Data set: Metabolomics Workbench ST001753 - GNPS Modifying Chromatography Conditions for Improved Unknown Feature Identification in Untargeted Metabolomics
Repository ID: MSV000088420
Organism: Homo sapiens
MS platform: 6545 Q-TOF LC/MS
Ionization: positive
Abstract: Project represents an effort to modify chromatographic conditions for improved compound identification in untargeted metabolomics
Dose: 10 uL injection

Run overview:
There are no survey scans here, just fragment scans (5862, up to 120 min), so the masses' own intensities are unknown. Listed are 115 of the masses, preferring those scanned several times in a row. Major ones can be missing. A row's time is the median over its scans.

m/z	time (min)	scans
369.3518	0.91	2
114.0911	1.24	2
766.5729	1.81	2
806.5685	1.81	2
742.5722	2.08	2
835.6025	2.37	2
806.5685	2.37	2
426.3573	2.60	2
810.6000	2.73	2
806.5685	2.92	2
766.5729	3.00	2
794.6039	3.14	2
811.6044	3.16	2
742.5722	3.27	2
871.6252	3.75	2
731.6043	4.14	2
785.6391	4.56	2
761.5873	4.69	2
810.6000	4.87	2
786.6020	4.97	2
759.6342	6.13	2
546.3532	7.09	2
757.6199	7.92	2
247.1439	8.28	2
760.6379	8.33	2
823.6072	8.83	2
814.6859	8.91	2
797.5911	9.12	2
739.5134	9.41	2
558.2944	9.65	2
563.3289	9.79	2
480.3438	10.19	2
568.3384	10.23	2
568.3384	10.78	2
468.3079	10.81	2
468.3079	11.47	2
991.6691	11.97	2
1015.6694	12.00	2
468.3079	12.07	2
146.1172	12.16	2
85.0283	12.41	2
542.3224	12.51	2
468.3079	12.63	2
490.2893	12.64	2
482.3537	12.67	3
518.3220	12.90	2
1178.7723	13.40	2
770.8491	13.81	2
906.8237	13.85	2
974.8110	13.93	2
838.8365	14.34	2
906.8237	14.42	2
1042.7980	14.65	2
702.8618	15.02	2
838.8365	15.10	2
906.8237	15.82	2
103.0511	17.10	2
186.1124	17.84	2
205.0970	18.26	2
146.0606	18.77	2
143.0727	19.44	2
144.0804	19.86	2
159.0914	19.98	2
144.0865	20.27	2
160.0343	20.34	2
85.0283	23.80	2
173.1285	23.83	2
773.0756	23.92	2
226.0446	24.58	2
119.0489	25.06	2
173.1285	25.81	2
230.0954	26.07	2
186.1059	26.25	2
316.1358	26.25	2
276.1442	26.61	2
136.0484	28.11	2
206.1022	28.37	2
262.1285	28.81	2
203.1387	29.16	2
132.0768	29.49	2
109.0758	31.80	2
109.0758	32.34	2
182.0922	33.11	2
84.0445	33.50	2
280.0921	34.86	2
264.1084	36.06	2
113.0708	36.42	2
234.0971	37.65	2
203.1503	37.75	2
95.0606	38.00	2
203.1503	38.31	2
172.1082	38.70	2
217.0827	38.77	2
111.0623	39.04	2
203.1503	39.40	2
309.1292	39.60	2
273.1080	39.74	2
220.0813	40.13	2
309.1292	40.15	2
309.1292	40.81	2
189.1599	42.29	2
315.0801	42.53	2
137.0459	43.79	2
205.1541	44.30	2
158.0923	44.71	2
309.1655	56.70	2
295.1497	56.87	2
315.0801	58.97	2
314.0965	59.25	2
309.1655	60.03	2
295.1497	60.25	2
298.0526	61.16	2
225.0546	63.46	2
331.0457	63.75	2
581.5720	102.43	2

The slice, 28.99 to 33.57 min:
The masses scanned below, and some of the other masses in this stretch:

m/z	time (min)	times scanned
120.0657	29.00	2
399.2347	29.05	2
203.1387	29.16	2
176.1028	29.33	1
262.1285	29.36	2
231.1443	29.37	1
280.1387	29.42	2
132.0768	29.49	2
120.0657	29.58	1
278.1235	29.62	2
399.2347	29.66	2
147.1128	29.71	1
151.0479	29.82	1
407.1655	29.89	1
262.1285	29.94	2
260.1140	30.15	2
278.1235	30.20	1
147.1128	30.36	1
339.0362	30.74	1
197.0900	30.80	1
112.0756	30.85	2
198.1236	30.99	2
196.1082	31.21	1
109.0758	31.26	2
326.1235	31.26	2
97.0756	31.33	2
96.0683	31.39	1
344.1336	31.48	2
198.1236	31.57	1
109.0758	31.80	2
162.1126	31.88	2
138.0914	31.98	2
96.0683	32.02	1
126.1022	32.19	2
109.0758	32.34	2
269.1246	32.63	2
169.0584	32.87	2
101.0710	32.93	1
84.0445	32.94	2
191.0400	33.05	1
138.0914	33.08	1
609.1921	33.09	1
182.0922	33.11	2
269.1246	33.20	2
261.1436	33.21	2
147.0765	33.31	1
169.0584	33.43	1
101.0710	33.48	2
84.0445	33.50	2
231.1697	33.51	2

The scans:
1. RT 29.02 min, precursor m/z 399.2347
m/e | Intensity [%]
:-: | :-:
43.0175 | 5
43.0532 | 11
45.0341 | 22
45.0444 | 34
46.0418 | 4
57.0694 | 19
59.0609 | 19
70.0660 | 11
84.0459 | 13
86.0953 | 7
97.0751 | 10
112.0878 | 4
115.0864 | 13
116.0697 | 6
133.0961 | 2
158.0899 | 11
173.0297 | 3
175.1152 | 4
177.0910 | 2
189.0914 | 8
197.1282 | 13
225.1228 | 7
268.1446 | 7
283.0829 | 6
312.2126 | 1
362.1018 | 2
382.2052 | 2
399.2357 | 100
Ion formula probably C17H31N6O5+. Estimated probability 0.59.
Peaks:
  43.0175 C2H3O+
  43.0532 C3H7+
  45.0341 C2H5O+
  57.0694 C4H9+
  59.0609 C2H7N2+
  70.0660 C4H8N+
  97.0751 C5H9N2+
  115.0864 C5H11N2O+
  116.0697 C5H10NO2+
  133.0961 C5H13N2O2+
  173.0297 C4H5N4O4+
  177.0910 C11H13O2+
  189.0914 C12H13O2+
  197.1282 C10H17N2O2+
  225.1228 C11H17N2O3+ (loss of C6H14N4O2)
  268.1446 C16H18N3O+
  399.2357 C17H31N6O5+ (precursor)
Candidates for C17H30N6O5 [M+H]+, with the chance of each:
  Pyroglutamylisoleucylarginine, CCC(C)C(NC(=O)C1CCC(=O)N1)C(=O)NC(CCCN=C(N)N)C(=O)O, p=0.10
  CC(C)CC(NC(=O)C1CCC(=O)N1)C(=O)NC(CCCN=C(N)N)C(=O)O, p=0.09
  something else, p=0.81

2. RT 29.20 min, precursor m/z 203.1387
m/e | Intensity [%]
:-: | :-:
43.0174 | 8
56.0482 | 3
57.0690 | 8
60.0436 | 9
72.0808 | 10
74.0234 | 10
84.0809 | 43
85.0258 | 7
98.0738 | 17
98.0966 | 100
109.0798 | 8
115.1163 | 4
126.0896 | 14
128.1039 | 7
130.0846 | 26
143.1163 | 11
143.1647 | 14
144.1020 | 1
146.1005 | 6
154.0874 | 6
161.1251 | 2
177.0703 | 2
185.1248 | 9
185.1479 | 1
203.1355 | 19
Ion C9H19N2O3+, likely [M+H]+ of C9H18N2O3; structure open. Estimated probability 0.84. Likely class: Carboxylic acids and derivatives.
Peaks:
  43.0174 C2H3O+ (loss of C7H16N2O2)
  57.0690 C4H9+ (loss of C5H10N2O3)
  60.0436 C2H6NO+ (loss of C7H13NO2)
  72.0808 C4H10N+ (loss of C5H9NO3)
  74.0234 C2H4NO2+ (loss of C7H15NO)
  84.0809 C5H10N+ (loss of C4H9NO3)
  98.0966 C6H12N+ (loss of C3H7NO3)
Candidates for C9H18N2O3 [M+H]+, with the chance of each:
  N2-acetyl,N6-methyllysine, CNCCCCC(NC(C)=O)C(=O)O, p=0.25
  N(alpha)-acetyl-lysine methyl ester, COC(=O)C(CCCCN)NC(C)=O, p=0.03
  2-acetamido-7-aminoheptanoic acid, CC(=O)NC(CCCCCN)C(=O)O (in silico), p=0.03
  something else, p=0.69

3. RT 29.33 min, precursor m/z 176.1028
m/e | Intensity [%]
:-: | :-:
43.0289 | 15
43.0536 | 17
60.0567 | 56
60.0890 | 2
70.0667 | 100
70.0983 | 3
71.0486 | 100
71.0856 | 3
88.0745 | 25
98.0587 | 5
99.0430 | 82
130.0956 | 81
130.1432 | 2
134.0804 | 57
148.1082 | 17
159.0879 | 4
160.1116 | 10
Ion C6H14N3O3+, likely [M+H]+ of C6H13N3O3; structure open. Estimated probability 0.96.
Peaks:
  43.0536 C3H7+ (loss of C3H7N3O3)
  71.0486 C4H7O+ (loss of C2H7N3O2)
  134.0804 C5H12NO3+ (loss of CH2N2)
  148.1082 C5H14N3O2+ (loss of CO)
Candidates for C6H13N3O3 [M+H]+, with the chance of each:
  5-Guanidino-2-hydroxypentanoic acid, N=C(N)NCCCC(O)C(=O)O, p=0.36
  something else, p=0.64

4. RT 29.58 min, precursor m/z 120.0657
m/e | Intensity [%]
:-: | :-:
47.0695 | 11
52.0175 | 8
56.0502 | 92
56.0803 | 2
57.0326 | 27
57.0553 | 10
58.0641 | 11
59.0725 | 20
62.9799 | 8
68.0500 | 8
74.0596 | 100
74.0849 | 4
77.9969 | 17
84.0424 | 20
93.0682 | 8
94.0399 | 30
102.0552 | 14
Ion C4H10NO3+, likely [M+H]+ of C4H9NO3; structure open. Estimated probability 0.95. Likely class: Carboxylic acids and derivatives.
Peaks:
  52.0175 C3H2N+
  56.0502 C3H6N+ (loss of CH2O2 + H2O)
  57.0326 C3H5O+ (loss of CH5NO2)
  58.0641 C3H8N+ (loss of CH2O3)
  74.0596 C3H8NO+ (loss of CH2O2)
  102.0552 C4H8NO2+ (loss of H2O)
Candidates for C4H9NO3 [M+H]+, with the chance of each:
  threonine, CC(O)C(N)C(=O)O, p=0.15
  something else, p=0.85

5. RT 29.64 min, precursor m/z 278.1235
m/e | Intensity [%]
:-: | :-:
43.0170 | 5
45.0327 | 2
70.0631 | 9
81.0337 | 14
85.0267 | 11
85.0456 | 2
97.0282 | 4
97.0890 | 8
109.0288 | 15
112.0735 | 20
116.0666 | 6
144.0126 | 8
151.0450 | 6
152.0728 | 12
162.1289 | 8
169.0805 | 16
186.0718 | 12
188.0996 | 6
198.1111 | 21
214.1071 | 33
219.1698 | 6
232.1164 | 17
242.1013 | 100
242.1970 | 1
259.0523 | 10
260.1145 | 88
Ion C11H20NO7+, likely [M+H]+ of C11H19NO7; structure open.

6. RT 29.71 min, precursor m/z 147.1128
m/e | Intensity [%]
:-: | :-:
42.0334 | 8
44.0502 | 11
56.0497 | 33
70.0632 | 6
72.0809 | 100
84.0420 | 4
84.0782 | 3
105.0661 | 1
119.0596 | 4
Ion formula C6H15N2O2+; adduct and structure open. Estimated probability 1.00. Likely class: Carboxylic acids and derivatives.
Peaks:
  42.0334 C2H4N+ (loss of C4H11NO2)
  44.0502 C2H6N+ (loss of C4H9NO2)
  56.0497 C3H6N+ (loss of C3H9NO2)
  72.0809 C4H10N+ (loss of C2H5NO2)

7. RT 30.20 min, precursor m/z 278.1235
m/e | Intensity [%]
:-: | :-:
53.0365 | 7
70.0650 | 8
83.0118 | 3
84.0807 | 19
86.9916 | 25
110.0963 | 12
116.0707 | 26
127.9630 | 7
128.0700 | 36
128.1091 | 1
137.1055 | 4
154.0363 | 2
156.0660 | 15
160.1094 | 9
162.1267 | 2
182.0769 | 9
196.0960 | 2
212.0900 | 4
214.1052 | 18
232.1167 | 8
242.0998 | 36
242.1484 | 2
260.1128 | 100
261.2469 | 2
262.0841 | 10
Ion C11H20NO7+, likely [M+H]+ of C11H19NO7; structure open. Estimated probability 0.94. Likely class: Carboxylic acids and derivatives.
Peaks:
  70.0650 C4H8N+
  84.0807 C5H10N+ (loss of C6H10O7)
  110.0963 C7H12N+ (loss of C4H8O7)
  116.0707 C5H10NO2+ (loss of C6H10O5)
  128.0700 C6H10NO2+ (loss of C5H10O5)
  156.0660 C7H10NO3+ (loss of C4H10O4)
  232.1167 C10H18NO5+ (loss of CH2O2)
  260.1128 C11H18NO6+ (loss of H2O)
Candidates for C11H19NO7 [M+H]+, with the chance of each:
  N-(1-Deoxy-1-fructosyl)proline, O=C(O)C1CCCN1CC1(O)OC(CO)C(O)C1O, p=0.26
  O=C(O)C1CCCN1CC1(O)OCC(O)C(O)C1O, p=0.16
  O=C(OCC1OC(O)C(O)C(O)C1O)C1CCCN1, p=0.04
  O=CC(O)C(O)C(O)C(O)CN1CCCC1C(=O)O (in silico), p=0.04
  something else, p=0.50

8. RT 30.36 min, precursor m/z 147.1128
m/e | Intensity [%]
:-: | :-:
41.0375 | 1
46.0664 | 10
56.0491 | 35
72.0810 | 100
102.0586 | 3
Ion formula C6H15N2O2+; adduct and structure open. Estimated probability 1.00. Likely class: Carboxylic acids and derivatives.
Peaks:
  56.0491 C3H6N+ (loss of C3H9NO2)
  72.0810 C4H10N+ (loss of C2H5NO2)

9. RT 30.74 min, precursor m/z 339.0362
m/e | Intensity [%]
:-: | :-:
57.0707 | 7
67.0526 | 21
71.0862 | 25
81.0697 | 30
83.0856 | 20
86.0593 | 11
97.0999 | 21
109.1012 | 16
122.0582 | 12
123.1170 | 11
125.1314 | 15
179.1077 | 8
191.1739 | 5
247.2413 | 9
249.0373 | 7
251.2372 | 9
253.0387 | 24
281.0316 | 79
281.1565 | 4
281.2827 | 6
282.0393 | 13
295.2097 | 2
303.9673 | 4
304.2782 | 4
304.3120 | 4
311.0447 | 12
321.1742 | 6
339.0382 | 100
By mass alone: 123.1170 C9H15+, 109.1012 C8H13+, 86.0593 C4H8NO+, 83.0856 C6H11+, 81.0697 C6H9+.

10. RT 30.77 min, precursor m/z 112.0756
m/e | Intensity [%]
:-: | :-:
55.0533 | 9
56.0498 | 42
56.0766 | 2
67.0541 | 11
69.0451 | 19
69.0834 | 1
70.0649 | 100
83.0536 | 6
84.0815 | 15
Ion formula C6H10NO+; adduct and structure open. Estimated probability 0.99.
Peaks:
  55.0533 C4H7+ (loss of C2H3NO)
  56.0498 C3H6N+ (loss of C3H4O)
  67.0541 C5H7+ (loss of CH3NO)
  70.0649 C4H8N+ (loss of C2H2O)
  84.0815 C5H10N+ (loss of CO)

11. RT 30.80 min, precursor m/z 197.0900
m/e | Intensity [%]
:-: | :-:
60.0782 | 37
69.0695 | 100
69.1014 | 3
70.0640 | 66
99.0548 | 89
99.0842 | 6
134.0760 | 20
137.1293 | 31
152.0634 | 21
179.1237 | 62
Ion formula C7H14N2NaO3+; adduct and structure open. A better scan would help confirm this.

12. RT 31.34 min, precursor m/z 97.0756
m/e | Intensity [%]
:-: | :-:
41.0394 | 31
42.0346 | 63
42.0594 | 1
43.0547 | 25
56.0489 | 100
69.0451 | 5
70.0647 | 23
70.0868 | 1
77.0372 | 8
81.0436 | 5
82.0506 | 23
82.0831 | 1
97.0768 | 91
Ion formula C5H9N2+; adduct and structure open. A better scan would help confirm this. Estimated probability 0.98.
Peaks:
  41.0394 C3H5+ (loss of C2H4N2)
  42.0346 C2H4N+ (loss of C3H5N)
  43.0547 C3H7+ (loss of C2H2N2)
  56.0489 C3H6N+ (loss of C2H3N)
  69.0451 C3H5N2+ (loss of C2H4)
  70.0647 C4H8N+ (loss of HCN)
  81.0436 C4H5N2+ (loss of CH4)
  97.0768 C5H9N2+ (precursor)

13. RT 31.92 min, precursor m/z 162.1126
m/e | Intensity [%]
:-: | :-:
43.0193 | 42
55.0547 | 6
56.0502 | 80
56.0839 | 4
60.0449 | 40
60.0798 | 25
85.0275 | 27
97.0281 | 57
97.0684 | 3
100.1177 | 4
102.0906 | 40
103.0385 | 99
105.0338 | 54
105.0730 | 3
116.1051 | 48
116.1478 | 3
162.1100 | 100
Precursor loses C3H9N to 103.0385, C2H4O2 to 102.0906. By mass alone: 103.0385 C4H7O3+, 60.0449 C2H6NO+, 55.0547 C4H7+.

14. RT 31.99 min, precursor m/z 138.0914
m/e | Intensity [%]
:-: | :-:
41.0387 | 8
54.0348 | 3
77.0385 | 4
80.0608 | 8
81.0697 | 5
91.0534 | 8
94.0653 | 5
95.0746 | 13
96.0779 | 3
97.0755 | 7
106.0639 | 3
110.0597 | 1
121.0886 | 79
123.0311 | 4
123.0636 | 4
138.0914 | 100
Ion C8H12NO+, likely [M+H]+ of C8H11NO; structure open. Estimated probability 0.71.
Peaks:
  41.0387 C3H5+ (loss of C5H7NO)
  77.0385 C6H5+ (loss of C2H7NO)
  81.0697 C6H9+ (loss of C2H3NO)
  91.0534 C7H7+ (loss of CH5NO)
  94.0653 C6H8N+ (loss of C2H4O)
  121.0886 C8H11N+•
  138.0914 C8H12NO+ (precursor)
Candidates, with the chance of each:
  2,4,6-Trimethylpyridine 1-oxide, Cc1cc(C)[n+]([O-])c(C)c1 as [M+H]+, p=0.25
  1-hydroxy-2,4,5-trimethylpyridin-1-ium, Cc1cc(C)[n+](O)cc1C as [M]+, p=0.13
  1-hydroxy-2,3,6-trimethylpyridin-1-ium, Cc1ccc(C)[n+](O)c1C as [M]+, p=0.09
  1-hydroxy-2,3,4-trimethylpyridin-1-ium, Cc1cc[n+](O)c(C)c1C as [M]+, p=0.07
  2,3,5-trimethyl-1-oxidopyridin-1-ium, Cc1cc(C)c(C)[n+]([O-])c1 as [M+H]+, p=0.04
  something else, p=0.42

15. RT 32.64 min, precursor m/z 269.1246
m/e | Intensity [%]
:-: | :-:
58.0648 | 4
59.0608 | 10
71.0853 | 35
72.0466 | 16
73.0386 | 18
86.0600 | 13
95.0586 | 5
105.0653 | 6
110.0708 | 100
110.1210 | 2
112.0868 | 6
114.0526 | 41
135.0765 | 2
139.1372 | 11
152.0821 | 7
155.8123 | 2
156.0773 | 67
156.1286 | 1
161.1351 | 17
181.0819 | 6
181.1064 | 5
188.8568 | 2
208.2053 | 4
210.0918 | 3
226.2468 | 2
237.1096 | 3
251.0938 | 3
Tentatively N-Acetyl-L-carnosine, CC(=O)NCCC(=O)NC(Cc1cnc[nH]1)C(=O)O or a related isomer (C11H16N4O4, [M+H]+). Estimated probability 0.58. Likely class: Carboxylic acids and derivatives.
Peaks:
  59.0608 C2H7N2+
  71.0853 C5H11+ (loss of C6H6N4O4)
  73.0386 C2H5N2O+ (loss of C9H12N2O3)
  86.0600 C4H8NO+ (loss of C7H9N3O3)
  105.0653 C3H9N2O2+ (loss of C8H8N2O2)
  110.0708 C5H8N3+ (loss of C6H9NO4)
  112.0868 C5H10N3+ (loss of C6H7NO4)
  152.0821 C7H10N3O+ (loss of C4H7NO3)
  156.0773 C6H10N3O2+ (loss of C5H7NO2)
Candidates for C11H16N4O4 [M+H]+, with the chance of each:
  N-Acetyl-L-carnosine, CC(=O)NCCC(=O)NC(Cc1cnc[nH]1)C(=O)O, p=0.43
  Hydroxyprolyl-Histidine, O=C(O)C(Cc1cnc[nH]1)NC(=O)C1CC(O)CN1, p=0.08
  CC(=O)N(C)CC(=O)NC(Cc1cnc[nH]1)C(=O)O, p=0.05
  something else, p=0.44

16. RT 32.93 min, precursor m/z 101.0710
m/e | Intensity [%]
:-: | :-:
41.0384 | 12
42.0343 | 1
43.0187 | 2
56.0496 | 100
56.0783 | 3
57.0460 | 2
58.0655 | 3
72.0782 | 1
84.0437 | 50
Ion formula C4H9N2O+; adduct and structure open. Estimated probability 1.00.
Peaks:
  41.0384 C3H5+ (loss of CH4N2O)
  56.0496 C3H6N+ (loss of CH3NO)
  84.0437 C4H6NO+ (loss of NH3)

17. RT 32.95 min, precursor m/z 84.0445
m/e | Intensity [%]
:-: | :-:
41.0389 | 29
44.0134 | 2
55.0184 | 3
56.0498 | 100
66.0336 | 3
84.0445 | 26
Ion formula C4H6NO+; adduct and structure open. Estimated probability 1.00.
Peaks:
  41.0389 C3H5+ (loss of HNCO)
  56.0498 C3H6N+ (loss of CO)
  84.0445 C4H6NO+ (precursor)

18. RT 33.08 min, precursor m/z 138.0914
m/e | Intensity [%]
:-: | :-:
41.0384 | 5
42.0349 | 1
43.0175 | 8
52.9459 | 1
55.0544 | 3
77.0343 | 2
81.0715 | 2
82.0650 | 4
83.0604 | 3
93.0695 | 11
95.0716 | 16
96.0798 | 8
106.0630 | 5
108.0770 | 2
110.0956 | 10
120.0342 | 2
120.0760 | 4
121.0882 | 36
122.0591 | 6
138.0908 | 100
Ion C8H12NO+, likely [M+H]+ of C8H11NO; structure open. Estimated probability 0.72.
Peaks:
  41.0384 C3H5+ (loss of C5H7NO)
  43.0175 C2H3O+ (loss of C6H9N)
  55.0544 C4H7+ (loss of C4H5NO)
  82.0650 C5H8N+ (loss of C3H4O)
  93.0695 C7H9+ (loss of CH3NO)
  96.0798 C6H10N+ (loss of C2H2O)
  110.0956 C7H12N+ (loss of CO)
  121.0882 C8H11N+•
  122.0591 C7H8NO+ (loss of CH4)
  138.0908 C8H12NO+ (precursor)
Candidates, with the chance of each:
  2,4,6-Trimethylpyridine 1-oxide, Cc1cc(C)[n+]([O-])c(C)c1 as [M+H]+, p=0.25
  1-hydroxy-2,4,5-trimethylpyridin-1-ium, Cc1cc(C)[n+](O)cc1C as [M]+, p=0.13
  1-hydroxy-2,3,6-trimethylpyridin-1-ium, Cc1ccc(C)[n+](O)c1C as [M]+, p=0.09
  1-hydroxy-2,3,4-trimethylpyridin-1-ium, Cc1cc[n+](O)c(C)c1C as [M]+, p=0.07
  2,3,5-trimethyl-1-oxidopyridin-1-ium, Cc1cc(C)c(C)[n+]([O-])c1 as [M+H]+, p=0.04
  something else, p=0.42

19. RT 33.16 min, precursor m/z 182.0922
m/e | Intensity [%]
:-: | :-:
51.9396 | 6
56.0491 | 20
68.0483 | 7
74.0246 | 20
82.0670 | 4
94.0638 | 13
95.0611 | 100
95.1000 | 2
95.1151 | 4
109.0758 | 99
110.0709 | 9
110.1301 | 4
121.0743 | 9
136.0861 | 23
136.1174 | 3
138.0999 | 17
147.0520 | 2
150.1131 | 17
Ion C8H12N3O2+, likely [M+H]+ of C8H11N3O2; structure open. A better scan would help confirm this. Estimated probability 0.89.
Peaks:
  56.0491 C3H6N+ (loss of C5H6N2O2)
  74.0246 C2H4NO2+ (loss of C6H8N2)
  95.0611 C5H7N2+ (loss of C3H5NO2)
  109.0758 C6H9N2+ (loss of C2H3NO2)
  110.0709 C5H8N3+ (loss of C3H4O2)
  136.0861 C7H10N3+ (loss of CH2O2)

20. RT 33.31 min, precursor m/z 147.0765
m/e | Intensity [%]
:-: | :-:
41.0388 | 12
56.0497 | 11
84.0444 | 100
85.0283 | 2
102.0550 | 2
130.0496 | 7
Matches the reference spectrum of Glutamine. Formula C5H10N2O3, ion [M+H]+, structure N=C(O)CCC(N)C(=O)O. Belongs to Organic acids and derivatives > Carboxylic acids and derivatives.
Peaks:
  41.0388 C3H5+ (loss of C2H6N2O3)
  56.0497 C3H6N+ (loss of C2H5NO3)
  84.0444 C4H6NO+ (loss of CH5NO2)
  85.0283 C4H5O2+ (loss of CH6N2O)
  130.0496 C5H8NO3+ (loss of NH3)

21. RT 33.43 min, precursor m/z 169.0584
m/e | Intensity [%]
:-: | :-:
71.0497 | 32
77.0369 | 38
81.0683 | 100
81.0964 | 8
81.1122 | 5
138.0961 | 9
Ion formula C5H10N2NaO3+; adduct and structure open. This ion alone may not settle the call. Estimated probability 0.96.
Peaks:
  71.0497 C4H7O+ (loss of CH3N2NaO2)

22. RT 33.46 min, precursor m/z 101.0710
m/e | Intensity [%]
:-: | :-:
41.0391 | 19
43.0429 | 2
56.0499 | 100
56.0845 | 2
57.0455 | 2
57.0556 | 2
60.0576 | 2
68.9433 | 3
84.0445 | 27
Ion formula C4H9N2O+; adduct and structure open. Estimated probability 1.00.
Peaks:
  41.0391 C3H5+ (loss of CH4N2O)
  56.0499 C3H6N+ (loss of CH3NO)
  84.0445 C4H6NO+ (loss of NH3)

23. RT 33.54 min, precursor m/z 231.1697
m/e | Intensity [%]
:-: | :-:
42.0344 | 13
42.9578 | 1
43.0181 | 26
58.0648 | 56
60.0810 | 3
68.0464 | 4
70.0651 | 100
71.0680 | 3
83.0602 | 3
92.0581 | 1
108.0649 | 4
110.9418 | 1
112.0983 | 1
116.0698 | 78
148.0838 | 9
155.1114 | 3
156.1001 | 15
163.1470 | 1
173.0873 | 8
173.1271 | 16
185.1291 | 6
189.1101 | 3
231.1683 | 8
Ion formula C11H23N2O3+; adduct and structure open. Estimated probability 0.98.
Peaks:
  42.0344 C2H4N+ (loss of C9H19NO3)
  43.0181 C2H3O+ (loss of C9H20N2O2)
  58.0648 C3H8N+ (loss of C8H15NO3)
  70.0651 C4H8N+ (loss of C7H15NO3)
  108.0649 C3H10NO3+ (loss of C8H13N)
  116.0698 C5H10NO2+ (loss of C6H13NO)
  185.1291 C9H17N2O2+ (loss of C2H6O)
  231.1683 C11H23N2O3+ (precursor)

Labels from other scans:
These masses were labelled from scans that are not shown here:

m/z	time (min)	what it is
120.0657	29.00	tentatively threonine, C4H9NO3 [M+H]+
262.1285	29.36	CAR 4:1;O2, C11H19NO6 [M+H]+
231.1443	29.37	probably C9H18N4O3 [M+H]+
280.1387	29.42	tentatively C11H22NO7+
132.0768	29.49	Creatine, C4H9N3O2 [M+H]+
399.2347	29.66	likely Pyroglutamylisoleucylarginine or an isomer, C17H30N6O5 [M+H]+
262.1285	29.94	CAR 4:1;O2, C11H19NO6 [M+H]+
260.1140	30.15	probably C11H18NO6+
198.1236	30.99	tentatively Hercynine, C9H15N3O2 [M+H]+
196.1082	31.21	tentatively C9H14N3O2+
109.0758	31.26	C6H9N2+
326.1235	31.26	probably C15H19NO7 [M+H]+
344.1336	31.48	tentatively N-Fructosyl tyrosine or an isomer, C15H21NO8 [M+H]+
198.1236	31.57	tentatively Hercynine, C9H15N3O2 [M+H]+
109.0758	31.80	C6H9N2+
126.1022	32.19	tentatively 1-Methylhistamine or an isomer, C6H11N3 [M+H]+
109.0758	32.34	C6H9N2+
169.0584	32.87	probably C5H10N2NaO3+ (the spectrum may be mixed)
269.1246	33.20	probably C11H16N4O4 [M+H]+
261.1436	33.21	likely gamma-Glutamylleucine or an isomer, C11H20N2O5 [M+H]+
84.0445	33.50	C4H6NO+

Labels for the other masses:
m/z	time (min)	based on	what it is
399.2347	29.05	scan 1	tentatively C17H31N6O5+
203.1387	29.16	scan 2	probably C9H18N2O3 [M+H]+
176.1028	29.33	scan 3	probably C6H13N3O3 [M+H]+
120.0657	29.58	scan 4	probably C4H9NO3 [M+H]+
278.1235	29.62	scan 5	probably C11H19NO7 [M+H]+
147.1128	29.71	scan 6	C6H15N2O2+
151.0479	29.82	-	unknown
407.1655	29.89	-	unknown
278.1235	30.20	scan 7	probably C11H19NO7 [M+H]+
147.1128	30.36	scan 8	C6H15N2O2+
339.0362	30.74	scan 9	unknown
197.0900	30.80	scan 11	probably C7H14N2NaO3+
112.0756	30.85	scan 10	C6H10NO+
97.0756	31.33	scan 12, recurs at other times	probably C5H9N2+ (perhaps background, or a peak's tail)
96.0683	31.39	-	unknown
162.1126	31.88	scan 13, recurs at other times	unknown (perhaps background, or a peak's tail)
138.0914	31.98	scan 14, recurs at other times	probably C8H11NO [M+H]+ (perhaps background, or a peak's tail)
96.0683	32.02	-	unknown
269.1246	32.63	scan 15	tentatively N-Acetyl-L-carnosine or an isomer, C11H16N4O4 [M+H]+
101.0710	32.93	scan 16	C4H9N2O+
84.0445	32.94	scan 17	C4H6NO+
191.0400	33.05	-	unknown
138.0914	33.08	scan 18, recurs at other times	probably C8H11NO [M+H]+ (perhaps background, or a peak's tail)
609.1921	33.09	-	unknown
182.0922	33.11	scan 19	probably C8H11N3O2 [M+H]+
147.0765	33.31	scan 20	putatively Glutamine, C5H10N2O3 [M+H]+
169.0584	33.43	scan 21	probably C5H10N2NaO3+
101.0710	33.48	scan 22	C4H9N2O+
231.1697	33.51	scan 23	C11H23N2O3+